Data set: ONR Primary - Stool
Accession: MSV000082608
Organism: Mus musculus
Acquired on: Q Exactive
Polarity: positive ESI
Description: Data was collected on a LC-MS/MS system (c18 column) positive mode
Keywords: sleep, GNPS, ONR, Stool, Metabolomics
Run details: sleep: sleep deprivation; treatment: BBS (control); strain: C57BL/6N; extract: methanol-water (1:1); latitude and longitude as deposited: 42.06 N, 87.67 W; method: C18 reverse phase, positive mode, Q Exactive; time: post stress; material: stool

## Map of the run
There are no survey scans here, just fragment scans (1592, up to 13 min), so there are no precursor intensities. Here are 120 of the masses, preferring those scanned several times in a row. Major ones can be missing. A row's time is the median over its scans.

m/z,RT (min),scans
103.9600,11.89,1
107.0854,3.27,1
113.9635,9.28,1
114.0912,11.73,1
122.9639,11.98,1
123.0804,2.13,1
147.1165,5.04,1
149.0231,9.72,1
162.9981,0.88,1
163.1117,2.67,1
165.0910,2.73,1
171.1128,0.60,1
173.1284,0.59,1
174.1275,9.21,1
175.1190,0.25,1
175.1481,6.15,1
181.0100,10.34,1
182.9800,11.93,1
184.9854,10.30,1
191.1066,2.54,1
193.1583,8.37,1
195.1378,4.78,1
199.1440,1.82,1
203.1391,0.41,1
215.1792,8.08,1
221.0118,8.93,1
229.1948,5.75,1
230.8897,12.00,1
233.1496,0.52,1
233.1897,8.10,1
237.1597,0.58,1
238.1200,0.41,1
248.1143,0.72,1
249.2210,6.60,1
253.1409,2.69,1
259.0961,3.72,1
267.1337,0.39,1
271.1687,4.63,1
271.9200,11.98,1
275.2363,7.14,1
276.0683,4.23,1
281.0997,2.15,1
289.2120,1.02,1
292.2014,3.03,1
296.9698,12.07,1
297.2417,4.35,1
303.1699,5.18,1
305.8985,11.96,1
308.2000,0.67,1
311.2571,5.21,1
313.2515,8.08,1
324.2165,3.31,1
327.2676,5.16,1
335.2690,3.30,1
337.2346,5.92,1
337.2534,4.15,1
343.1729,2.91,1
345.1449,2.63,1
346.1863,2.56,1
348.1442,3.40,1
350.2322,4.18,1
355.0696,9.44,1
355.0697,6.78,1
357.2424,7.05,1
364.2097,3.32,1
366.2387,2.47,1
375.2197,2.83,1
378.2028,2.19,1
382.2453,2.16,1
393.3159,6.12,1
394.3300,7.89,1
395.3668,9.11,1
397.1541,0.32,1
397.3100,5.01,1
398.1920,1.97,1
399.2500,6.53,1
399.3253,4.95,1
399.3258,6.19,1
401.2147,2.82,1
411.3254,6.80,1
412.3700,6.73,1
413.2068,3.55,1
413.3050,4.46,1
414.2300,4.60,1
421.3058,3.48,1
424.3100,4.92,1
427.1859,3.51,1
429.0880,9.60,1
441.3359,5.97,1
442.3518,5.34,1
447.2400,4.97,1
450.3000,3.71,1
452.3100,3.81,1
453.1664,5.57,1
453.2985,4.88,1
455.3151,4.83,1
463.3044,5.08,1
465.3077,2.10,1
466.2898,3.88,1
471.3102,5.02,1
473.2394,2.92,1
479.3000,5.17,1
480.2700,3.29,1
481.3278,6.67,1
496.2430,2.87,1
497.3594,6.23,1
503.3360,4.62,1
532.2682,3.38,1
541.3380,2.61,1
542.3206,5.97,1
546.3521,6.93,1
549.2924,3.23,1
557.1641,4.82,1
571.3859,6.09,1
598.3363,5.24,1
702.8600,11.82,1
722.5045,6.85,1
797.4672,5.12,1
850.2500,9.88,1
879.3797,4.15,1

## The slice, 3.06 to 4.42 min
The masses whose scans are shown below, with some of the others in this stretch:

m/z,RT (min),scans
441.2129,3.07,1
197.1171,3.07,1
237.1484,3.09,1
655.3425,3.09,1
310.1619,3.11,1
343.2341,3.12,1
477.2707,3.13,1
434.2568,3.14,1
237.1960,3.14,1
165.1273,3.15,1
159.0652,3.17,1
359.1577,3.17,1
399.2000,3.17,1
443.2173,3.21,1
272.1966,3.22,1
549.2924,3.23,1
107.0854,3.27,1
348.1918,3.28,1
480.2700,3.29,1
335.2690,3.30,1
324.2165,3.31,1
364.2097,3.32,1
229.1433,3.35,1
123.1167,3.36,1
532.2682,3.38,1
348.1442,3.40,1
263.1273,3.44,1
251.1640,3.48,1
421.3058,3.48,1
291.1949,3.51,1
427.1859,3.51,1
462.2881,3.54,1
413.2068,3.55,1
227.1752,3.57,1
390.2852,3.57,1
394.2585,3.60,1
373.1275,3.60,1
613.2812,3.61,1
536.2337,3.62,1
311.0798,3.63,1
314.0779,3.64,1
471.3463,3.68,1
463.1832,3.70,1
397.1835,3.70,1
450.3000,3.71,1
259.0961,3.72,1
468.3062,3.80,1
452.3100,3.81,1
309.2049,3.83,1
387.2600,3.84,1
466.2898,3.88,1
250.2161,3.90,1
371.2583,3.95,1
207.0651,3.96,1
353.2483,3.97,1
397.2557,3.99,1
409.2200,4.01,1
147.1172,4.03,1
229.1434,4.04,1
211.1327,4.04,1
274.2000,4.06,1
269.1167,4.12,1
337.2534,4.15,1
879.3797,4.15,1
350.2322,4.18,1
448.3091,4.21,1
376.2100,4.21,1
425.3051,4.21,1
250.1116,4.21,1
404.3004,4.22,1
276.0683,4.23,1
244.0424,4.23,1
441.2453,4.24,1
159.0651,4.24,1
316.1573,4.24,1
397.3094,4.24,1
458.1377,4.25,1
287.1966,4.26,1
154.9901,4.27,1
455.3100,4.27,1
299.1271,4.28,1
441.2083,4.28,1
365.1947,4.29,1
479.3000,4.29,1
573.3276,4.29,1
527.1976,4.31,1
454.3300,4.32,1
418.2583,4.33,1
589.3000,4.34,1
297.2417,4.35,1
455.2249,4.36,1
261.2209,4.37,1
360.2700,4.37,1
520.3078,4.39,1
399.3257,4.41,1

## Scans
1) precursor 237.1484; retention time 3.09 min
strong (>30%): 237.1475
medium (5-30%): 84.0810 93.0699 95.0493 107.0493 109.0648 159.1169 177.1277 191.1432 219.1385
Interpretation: Losses from the precursor: H2O to 219.1385, CH2O2 to 191.1432, C2H4O2 to 177.1277. Small ions: 159.1169 C12H15+, 109.0648 C7H9O+, 107.0493 C7H7O+, 95.0493 C6H7O+, 93.0699 C7H9+, 84.0810 C5H10N+. No confident formula. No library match.

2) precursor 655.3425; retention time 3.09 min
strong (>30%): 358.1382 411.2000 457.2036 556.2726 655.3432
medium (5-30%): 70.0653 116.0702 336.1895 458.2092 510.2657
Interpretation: Likely formula C31H48N6O8 ([M+Na]+, ion C31H48N6NaO8+). Likely class: Polypeptides.
Fragment ions: 70.0653: C4H8N+; 116.0702: C5H10NO2+; 336.1895: C15H27N3NaO4+; 510.2657: C22H39N4NaO8+•; 556.2726: C26H39N5NaO7+ (loss of C5H9NO); 655.3432: precursor

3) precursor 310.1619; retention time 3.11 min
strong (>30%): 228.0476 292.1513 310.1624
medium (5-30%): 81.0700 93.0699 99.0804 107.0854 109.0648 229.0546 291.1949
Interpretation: Likely formula C14H25NO5 ([M+Na]+, ion C14H25NNaO5+). Another ion of the same compound would help confirm this.
Fragment ions: 81.0700: C6H9+; 93.0699: C7H9+; 99.0804: C6H11O+; 107.0854: C8H11+; 109.0648: C7H9O+; 292.1513: C14H23NNaO4+ (loss of H2O); 310.1624: precursor

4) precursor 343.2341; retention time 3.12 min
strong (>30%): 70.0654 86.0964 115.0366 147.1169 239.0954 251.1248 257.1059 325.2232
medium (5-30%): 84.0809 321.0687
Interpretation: Losses from the precursor: H2O to 325.2232. Small ions: 147.1169 C11H15+, 86.0964 C5H12N+, 84.0809 C5H10N+, 70.0654 C4H8N+. No confident formula. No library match.

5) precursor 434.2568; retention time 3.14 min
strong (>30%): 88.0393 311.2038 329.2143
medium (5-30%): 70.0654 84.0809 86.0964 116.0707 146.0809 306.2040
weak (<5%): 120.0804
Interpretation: Formula candidates: C21H40NO6S+ 0.76. If right, neutral C21H39NO6S, [M+H]+. If C21H40NO6S+: assigned product ions: 329.2143 C18H33O3S+, 311.2038 C18H31O2S+, 146.0809 C6H12NO3+, 120.0804 C8H10N+, 116.0707 C5H10NO2+, 88.0393 C3H6NO2+, 86.0964 C5H12N+, 84.0809 C5H10N+, 70.0654 C4H8N+. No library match.

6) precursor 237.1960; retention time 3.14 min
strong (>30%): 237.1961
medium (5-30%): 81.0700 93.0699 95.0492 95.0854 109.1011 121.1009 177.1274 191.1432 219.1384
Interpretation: The ion is C14H25N2O+. Another ion of the same compound would help confirm this.
Fragment ions: 81.0700: C6H9+; 93.0699: C7H9+; 95.0492: C6H7O+; 95.0854: C7H11+; 109.1011: C8H13+; 121.1009: C9H13+; 177.1274: C12H17O+ (loss of C2H8N2); 191.1432: C13H19O+ (loss of CH6N2); 237.1961: precursor

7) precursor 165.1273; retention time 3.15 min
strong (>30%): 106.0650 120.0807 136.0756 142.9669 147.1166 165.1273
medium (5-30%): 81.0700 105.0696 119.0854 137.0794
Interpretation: Losses from the precursor: H2O to 147.1166, C2H6O to 119.0854. Small ions: 147.1166 C11H15+, 120.0807 C8H10N+, 119.0854 C9H11+, 106.0650 C7H8N+, 105.0696 C8H9+, 81.0700 C6H9+. No confident formula. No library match.

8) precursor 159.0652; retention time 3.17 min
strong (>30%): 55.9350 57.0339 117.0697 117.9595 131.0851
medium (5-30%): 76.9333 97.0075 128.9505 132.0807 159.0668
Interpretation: Small ions: 57.0339 C3H5O+. No confident formula. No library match.

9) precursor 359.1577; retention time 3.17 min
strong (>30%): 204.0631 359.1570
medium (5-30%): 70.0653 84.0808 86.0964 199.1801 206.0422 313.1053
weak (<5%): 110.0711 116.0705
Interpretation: Likely formula C17H24N2O5 ([M+Na]+, ion C17H24N2NaO5+). A better scan would help confirm this.
Fragment ions: 70.0653: C4H8N+; 84.0808: C5H10N+; 86.0964: C5H12N+; 116.0705: C5H10NO2+; 204.0631: C9H11NNaO3+; 206.0422: C8H9NNaO4+; 313.1053: C16H18NaO5+ (loss of CH6N2); 359.1570: precursor

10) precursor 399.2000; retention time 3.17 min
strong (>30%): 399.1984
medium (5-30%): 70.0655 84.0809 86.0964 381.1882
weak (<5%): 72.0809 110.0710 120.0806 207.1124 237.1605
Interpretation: Small ions: 120.0806 C8H10N+, 110.0710 C5H8N3+, 86.0964 C5H12N+, 84.0809 C5H10N+, 72.0809 C4H10N+, 70.0655 C4H8N+. Formula candidates: C19H28N4NaO4+ 0.15. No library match.

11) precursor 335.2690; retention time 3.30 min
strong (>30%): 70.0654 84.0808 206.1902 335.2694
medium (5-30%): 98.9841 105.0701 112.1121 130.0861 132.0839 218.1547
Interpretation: The ion is C20H35N2O2+.
Fragment ions: 70.0654: C4H8N+; 84.0808: C5H10N+; 105.0701: C8H9+; 112.1121: C7H14N+; 130.0861: C6H12NO2+; 206.1902: C14H24N+; 218.1547: C14H20NO+; 335.2694: precursor

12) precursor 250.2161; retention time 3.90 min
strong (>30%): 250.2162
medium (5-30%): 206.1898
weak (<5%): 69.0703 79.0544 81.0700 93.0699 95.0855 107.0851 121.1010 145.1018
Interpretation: The ion is C16H28NO+.
Fragment ions: 69.0703: C5H9+; 79.0544: C6H7+; 81.0700: C6H9+; 93.0699: C7H9+; 95.0855: C7H11+; 107.0851: C8H11+; 121.1010: C9H13+; 206.1898: C14H24N+ (loss of C2H4O); 250.2162: precursor

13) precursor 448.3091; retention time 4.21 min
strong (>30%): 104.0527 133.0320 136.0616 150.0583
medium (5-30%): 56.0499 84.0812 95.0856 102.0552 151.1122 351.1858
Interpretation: Small ions: 151.1122 C10H15O+, 136.0616 C5H6N5+, 102.0552 C4H8NO2+, 95.0856 C7H11+, 84.0812 C5H10N+, 56.0499 C3H6N+. No confident formula. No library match.

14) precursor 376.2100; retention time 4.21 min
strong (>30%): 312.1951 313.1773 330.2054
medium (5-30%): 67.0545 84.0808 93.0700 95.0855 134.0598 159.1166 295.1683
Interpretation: Best ion formula, uncertain: C21H30NO5+.
Fragment ions: 67.0545: C5H7+; 84.0808: C5H10N+; 93.0700: C7H9+; 95.0855: C7H11+; 134.0598: C8H8NO+; 159.1166: C12H15+; 295.1683: C20H23O2+; 312.1951: C20H26NO2+ (loss of CH2O2 + H2O); 330.2054: C20H28NO3+ (loss of CH2O2)

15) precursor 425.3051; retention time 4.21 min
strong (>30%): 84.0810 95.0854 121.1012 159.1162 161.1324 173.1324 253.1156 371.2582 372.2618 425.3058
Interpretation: Small ions: 173.1324 C13H17+, 161.1324 C12H17+, 159.1162 C12H15+, 121.1012 C9H13+, 95.0854 C7H11+, 84.0810 C5H10N+. No confident formula. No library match.

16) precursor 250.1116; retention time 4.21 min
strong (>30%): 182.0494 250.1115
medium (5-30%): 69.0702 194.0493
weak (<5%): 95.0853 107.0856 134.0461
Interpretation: [M+H]+ of C11H15N5S; best candidate, uncertain: N-(3-methylbut-2-enyl)-2-methylsulfanyl-7H-purin-6-amine, CSc1nc(NCC=C(C)C)c2[nH]cnc2n1.
Fragment ions: 69.0702: C5H9+; 95.0853: C7H11+; 107.0856: C8H11+; 134.0461: C5H4N5+; 182.0494: C6H8N5S+ (loss of C5H8); 194.0493: C7H8N5S+ (loss of C4H8); 250.1115: precursor
Possible structures for C11H15N5S [M+H]+ (probability): 0.60 N-(3-methylbut-2-enyl)-2-methylsulfanyl-7H-purin-6-amine, CSc1nc(NCC=C(C)C)c2[nH]cnc2n1; 0.40 something else

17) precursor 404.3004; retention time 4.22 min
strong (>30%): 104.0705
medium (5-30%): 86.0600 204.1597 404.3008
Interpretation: Tentatively the lipid CAR 14:0;O2 (C21H41NO6, [M+H]+). A better scan would help confirm this.
Fragment ions: 86.0600: C4H8NO+; 104.0705: C4H10NO2+; 204.1597: C10H22NO3+; 404.3008: precursor

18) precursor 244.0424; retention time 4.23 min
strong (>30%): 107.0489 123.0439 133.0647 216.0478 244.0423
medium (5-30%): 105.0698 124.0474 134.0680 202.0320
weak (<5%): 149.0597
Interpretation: Best ion formula, uncertain: C13H10NO2S+.
Fragment ions: 107.0489: C7H7O+; 123.0439: C7H7O2+; 202.0320: C11H8NOS+ (loss of C2H2O); 216.0478: C12H10NOS+ (loss of CO); 244.0423: precursor

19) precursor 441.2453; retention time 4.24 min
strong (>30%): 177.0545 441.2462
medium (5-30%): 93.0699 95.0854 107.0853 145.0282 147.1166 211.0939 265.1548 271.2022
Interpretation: Best ion formula, uncertain: C21H38NaO8+. Another ion of the same compound would help confirm this.
Fragment ions: 93.0699: C7H9+; 95.0854: C7H11+; 107.0853: C8H11+; 145.0282: C9H5O2+; 147.1166: C11H15+; 177.0545: C10H9O3+; 211.0939: C9H16NaO4+; 271.2022: C17H28NaO+; 441.2462: precursor

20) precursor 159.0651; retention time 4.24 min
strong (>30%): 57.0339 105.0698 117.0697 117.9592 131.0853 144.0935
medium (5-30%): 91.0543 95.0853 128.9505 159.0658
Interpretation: Best ion formula, uncertain: C7H11O4+. A better scan would help confirm this.

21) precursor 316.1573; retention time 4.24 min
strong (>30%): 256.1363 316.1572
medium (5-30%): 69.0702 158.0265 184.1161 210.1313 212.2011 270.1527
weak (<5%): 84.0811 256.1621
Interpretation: Best ion formula, uncertain: C15H26NO4S+. A better scan would help confirm this.
Fragment ions: 69.0702: C5H9+; 84.0811: C5H10N+; 158.0265: C6H8NO2S+; 184.1161: C10H18NS+; 210.1313: C12H20NS+; 212.2011: C13H26NO+; 256.1363: C13H22NO2S+ (loss of C2H4O2); 270.1527: C14H24NO2S+ (loss of CH2O2); 316.1572: precursor

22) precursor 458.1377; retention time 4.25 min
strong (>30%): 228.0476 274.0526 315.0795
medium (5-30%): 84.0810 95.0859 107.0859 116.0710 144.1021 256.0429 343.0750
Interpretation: Formula candidates: C22H24N3O6S+ 0.67. If right, neutral C22H23N3O6S, [M+H]+. If C22H24N3O6S+: peaks explained: 343.0750 C17H15N2O4S+, 315.0795 C16H15N2O3S+, 274.0526 C14H12NO3S+, 256.0429 C14H10NO2S+, 228.0476 C13H10NOS+, 144.1021 C7H14NO2+, 116.0710 C5H10NO2+, 107.0859 C8H11+, 95.0859 C7H11+, 84.0810 C5H10N+. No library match.

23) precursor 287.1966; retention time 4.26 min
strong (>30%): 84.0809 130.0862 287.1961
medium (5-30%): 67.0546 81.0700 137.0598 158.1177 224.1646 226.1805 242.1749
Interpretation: Likely formula C14H26N2O4 ([M+H]+, ion C14H27N2O4+). Likely class: Carboxylic acids and derivatives.
Fragment ions: 67.0546: C5H7+; 81.0700: C6H9+; 84.0809: C5H10N+; 130.0862: C6H12NO2+; 137.0598: C8H9O2+; 158.1177: C8H16NO2+; 224.1646: C13H22NO2+ (loss of CH5NO2); 226.1805: C13H24NO2+ (loss of CH3NO2); 242.1749: C13H24NO3+ (loss of CH3NO); 287.1961: precursor

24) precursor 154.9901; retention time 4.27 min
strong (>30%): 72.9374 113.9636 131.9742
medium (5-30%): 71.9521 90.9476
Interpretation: Reads as inorganic or metal-containing ion.

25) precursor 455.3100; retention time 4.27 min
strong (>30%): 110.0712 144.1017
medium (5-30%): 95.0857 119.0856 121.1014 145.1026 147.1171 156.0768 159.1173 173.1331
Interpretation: Small ions: 173.1331 C13H17+, 159.1173 C12H15+, 156.0768 C6H10N3O2+, 147.1171 C11H15+, 144.1017 C7H14NO2+, 121.1014 C9H13+, 119.0856 C9H11+, 110.0712 C5H8N3+, 95.0857 C7H11+. No confident formula. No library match.

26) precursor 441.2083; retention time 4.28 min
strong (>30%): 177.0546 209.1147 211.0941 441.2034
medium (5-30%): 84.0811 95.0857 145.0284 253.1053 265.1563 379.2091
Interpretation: Small ions: 95.0857 C7H11+, 84.0811 C5H10N+. No confident formula. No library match.

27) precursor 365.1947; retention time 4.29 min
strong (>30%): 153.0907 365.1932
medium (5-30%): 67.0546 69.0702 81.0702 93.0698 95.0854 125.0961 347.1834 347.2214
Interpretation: Losses from the precursor: H2O to 347.1834. Small ions: 125.0961 C8H13O+, 95.0854 C7H11+, 93.0698 C7H9+, 81.0702 C6H9+, 69.0702 C5H9+, 67.0546 C5H7+. No confident formula. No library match.

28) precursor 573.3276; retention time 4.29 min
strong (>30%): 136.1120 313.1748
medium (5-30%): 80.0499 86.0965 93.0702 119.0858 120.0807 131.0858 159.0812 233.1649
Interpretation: Likely formula C30H44N4O7 ([M+H]+, ion C30H45N4O7+).
Fragment ions: 80.0499: C5H6N+; 86.0965: C5H12N+; 93.0702: C7H9+; 119.0858: C9H11+; 120.0807: C8H10N+; 131.0858: C10H11+; 136.1120: C9H14N+; 159.0812: C11H11O+; 233.1649: C14H21N2O+; 313.1748: C15H25N2O5+

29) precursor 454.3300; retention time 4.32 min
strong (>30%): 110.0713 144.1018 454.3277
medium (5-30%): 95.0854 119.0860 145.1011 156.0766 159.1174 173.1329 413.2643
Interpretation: Small ions: 173.1329 C13H17+, 159.1174 C12H15+, 156.0766 C6H10N3O2+, 145.1011 C11H13+, 144.1018 C7H14NO2+, 119.0860 C9H11+, 110.0713 C5H8N3+, 95.0854 C7H11+. No confident formula. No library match.

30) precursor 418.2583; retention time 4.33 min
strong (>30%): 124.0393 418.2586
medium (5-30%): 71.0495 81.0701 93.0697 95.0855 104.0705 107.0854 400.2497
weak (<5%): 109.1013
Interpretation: C24H36NO5+ fits the precursor's mass; [M+H]+ of C24H35NO5. Structure not assigned.
Fragment ions: 71.0495: C4H7O+; 81.0701: C6H9+; 93.0697: C7H9+; 95.0855: C7H11+; 104.0705: C4H10NO2+; 107.0854: C8H11+; 109.1013: C8H13+; 124.0393: C6H6NO2+; 400.2497: C24H34NO4+ (loss of H2O); 418.2586: precursor

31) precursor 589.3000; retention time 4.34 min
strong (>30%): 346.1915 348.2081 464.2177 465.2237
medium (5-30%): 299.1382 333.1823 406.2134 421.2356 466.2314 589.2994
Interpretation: Likely formula C33H40N4O6 ([M+H]+, ion C33H41N4O6+).
Fragment ions: 299.1382: C17H19N2O3+; 333.1823: C21H23N3O+•; 346.1915: C22H24N3O+; 406.2134: C24H28N3O3+; 464.2177: C26H30N3O5+; 465.2237: C26H31N3O5+•; 466.2314: C26H32N3O5+; 589.2994: precursor
Possible structures for C33H40N4O6 [M+H]+ (probability): 0.10 CC=C1C(=CC2=NC(=Cc3[nH]c(CC4NC(=O)C(CC)=C4C)c(C)c3CCC(=O)O)C(CCC(=O)O)=C2C)NC(=O)C1C (in silico); 0.90 something else

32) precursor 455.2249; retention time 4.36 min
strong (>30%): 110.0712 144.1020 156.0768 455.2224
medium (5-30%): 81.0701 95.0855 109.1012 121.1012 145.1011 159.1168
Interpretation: Small ions: 159.1168 C12H15+, 156.0768 C6H10N3O2+, 145.1011 C11H13+, 144.1020 C7H14NO2+, 121.1012 C9H13+, 110.0712 C5H8N3+, 109.1012 C8H13+, 95.0855 C7H11+, 81.0701 C6H9+. Formula candidates: C19H31N6O7+ 0.27. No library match.

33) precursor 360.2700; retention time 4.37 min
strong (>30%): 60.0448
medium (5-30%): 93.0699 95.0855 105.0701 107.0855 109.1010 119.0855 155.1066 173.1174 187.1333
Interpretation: Small ions: 155.1066 C9H15O2+, 119.0855 C9H11+, 109.1010 C8H13+, 107.0855 C8H11+, 105.0701 C8H9+, 95.0855 C7H11+, 93.0699 C7H9+, 60.0448 C2H6NO+. No confident formula. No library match.

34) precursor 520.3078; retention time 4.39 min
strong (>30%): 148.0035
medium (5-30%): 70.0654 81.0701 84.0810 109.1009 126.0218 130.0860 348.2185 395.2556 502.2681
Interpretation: Likely formula C27H47NO5S ([M+Na]+, ion C27H47NNaO5S+). A better scan would help confirm this.
Fragment ions: 70.0654: C4H8N+; 81.0701: C6H9+; 84.0810: C5H10N+; 109.1009: C8H13+; 126.0218: C2H8NO3S+; 130.0860: C6H12NO2+
Possible structures for C27H47NO5S [M+Na]+ (probability): 0.08 CC(CCC(=O)NCCS(=O)(=O)O)C1CCC2C1(C)CCC1C3(C)CCCCC3CC(O)C12C; 0.06 COC1CCC2(C)C(CCC3C2CCC2(C)C(C(C)CCC(=O)NCCS(=O)(=O)O)CCC32)C1 (in silico); 0.04 CC1CCC2(C)C(C1)CC(O)C1C2CCC2(C)C(C(C)CCC(=O)NCCS(=O)(=O)O)CCC12; 0.04 CC(CCCC(=O)NCCS(=O)(=O)O)C1CCC2C3CCC4CC(O)CCC4(C)C3CCC12C (in silico); 0.04 CC(CCC(=O)NCCS(=O)(=O)O)C1CCC2C3CC(C)C4CC(O)CCC4(C)C3CCC12C; 0.74 something else

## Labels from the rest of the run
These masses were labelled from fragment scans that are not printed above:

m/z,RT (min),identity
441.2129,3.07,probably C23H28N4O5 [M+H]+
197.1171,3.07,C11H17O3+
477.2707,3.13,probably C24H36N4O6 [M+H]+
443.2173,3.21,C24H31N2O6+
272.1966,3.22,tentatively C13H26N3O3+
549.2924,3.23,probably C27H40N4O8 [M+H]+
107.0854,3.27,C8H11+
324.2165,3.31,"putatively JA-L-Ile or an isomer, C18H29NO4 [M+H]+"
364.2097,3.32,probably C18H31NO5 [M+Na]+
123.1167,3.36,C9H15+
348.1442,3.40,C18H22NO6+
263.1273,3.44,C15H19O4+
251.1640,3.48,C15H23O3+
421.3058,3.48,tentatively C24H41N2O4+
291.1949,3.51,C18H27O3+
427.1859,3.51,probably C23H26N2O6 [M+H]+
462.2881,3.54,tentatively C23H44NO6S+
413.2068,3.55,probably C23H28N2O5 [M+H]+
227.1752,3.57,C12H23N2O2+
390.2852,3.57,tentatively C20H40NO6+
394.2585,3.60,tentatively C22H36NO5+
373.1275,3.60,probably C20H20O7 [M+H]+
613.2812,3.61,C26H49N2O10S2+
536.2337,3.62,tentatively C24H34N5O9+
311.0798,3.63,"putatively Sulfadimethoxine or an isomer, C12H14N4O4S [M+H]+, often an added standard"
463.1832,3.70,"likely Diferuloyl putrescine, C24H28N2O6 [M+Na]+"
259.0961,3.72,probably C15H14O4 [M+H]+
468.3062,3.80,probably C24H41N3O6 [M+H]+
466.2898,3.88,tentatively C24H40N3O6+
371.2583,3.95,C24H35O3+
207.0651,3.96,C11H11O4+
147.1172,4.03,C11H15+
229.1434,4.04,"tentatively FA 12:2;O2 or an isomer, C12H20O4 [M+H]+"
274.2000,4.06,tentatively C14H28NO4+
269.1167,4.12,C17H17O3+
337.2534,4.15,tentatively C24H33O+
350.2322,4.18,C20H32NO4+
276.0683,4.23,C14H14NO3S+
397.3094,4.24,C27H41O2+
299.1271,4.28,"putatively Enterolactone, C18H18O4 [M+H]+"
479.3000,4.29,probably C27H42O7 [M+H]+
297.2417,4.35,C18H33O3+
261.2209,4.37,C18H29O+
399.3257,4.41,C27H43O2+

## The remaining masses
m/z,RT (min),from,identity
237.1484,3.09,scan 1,unlabelled
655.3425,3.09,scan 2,probably C31H48N6O8 [M+Na]+
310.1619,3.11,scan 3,probably C14H25NO5 [M+Na]+
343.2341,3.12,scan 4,unlabelled
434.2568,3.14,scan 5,unlabelled
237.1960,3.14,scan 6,probably C14H25N2O+
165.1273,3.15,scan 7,unlabelled
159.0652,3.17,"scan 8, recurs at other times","unlabelled (perhaps background, or a peak's tail)"
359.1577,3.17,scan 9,probably C17H24N2O5 [M+Na]+
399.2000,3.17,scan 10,unlabelled
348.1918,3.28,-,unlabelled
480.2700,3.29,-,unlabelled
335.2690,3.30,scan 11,C20H35N2O2+
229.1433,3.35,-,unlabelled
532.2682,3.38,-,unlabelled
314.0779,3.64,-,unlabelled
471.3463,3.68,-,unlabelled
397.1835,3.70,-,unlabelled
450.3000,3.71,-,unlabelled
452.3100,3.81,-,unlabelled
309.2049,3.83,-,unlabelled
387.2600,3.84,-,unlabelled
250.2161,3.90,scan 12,C16H28NO+
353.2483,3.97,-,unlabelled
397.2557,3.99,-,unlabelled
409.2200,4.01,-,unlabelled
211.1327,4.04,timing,probably [M+H-H2O]+ of the molecule that gives 229.1434 (tentatively FA 12:2;O2 or an isomer)
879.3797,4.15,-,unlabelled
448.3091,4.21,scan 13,unlabelled
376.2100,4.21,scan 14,tentatively C21H30NO5+
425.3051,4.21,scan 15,unlabelled
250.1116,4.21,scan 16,"tentatively N-(3-methylbut-2-enyl)-2-methylsulfanyl-7H-purin-6-amine, C11H15N5S [M+H]+"
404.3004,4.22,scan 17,"tentatively CAR 14:0;O2, C21H41NO6 [M+H]+"
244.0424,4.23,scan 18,tentatively C13H10NO2S+
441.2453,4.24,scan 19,tentatively C21H38NaO8+
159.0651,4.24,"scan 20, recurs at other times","tentatively C7H11O4+ (perhaps background, or a peak's tail)"
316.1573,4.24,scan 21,tentatively C15H26NO4S+
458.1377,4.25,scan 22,unlabelled
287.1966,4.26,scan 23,probably C14H26N2O4 [M+H]+
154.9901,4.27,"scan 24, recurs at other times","probably an inorganic or metal-containing ion (perhaps background, or a peak's tail)"
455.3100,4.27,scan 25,unlabelled
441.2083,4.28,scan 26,unlabelled
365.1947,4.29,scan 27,unlabelled
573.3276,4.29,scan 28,probably C30H44N4O7 [M+H]+
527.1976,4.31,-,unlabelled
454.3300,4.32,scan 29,unlabelled
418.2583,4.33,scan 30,probably C24H35NO5 [M+H]+
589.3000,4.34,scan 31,probably C33H40N4O6 [M+H]+
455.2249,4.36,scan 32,unlabelled
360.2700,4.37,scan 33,unlabelled
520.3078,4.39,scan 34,probably C27H47NO5S [M+Na]+

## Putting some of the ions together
- At 4.04 min, 2 masses probably come from one molecule, tentatively FA 12:2;O2 or an isomer (C12H20O4): 229.1434 [M+H]+ and 211.1327 [M+H-H2O]+.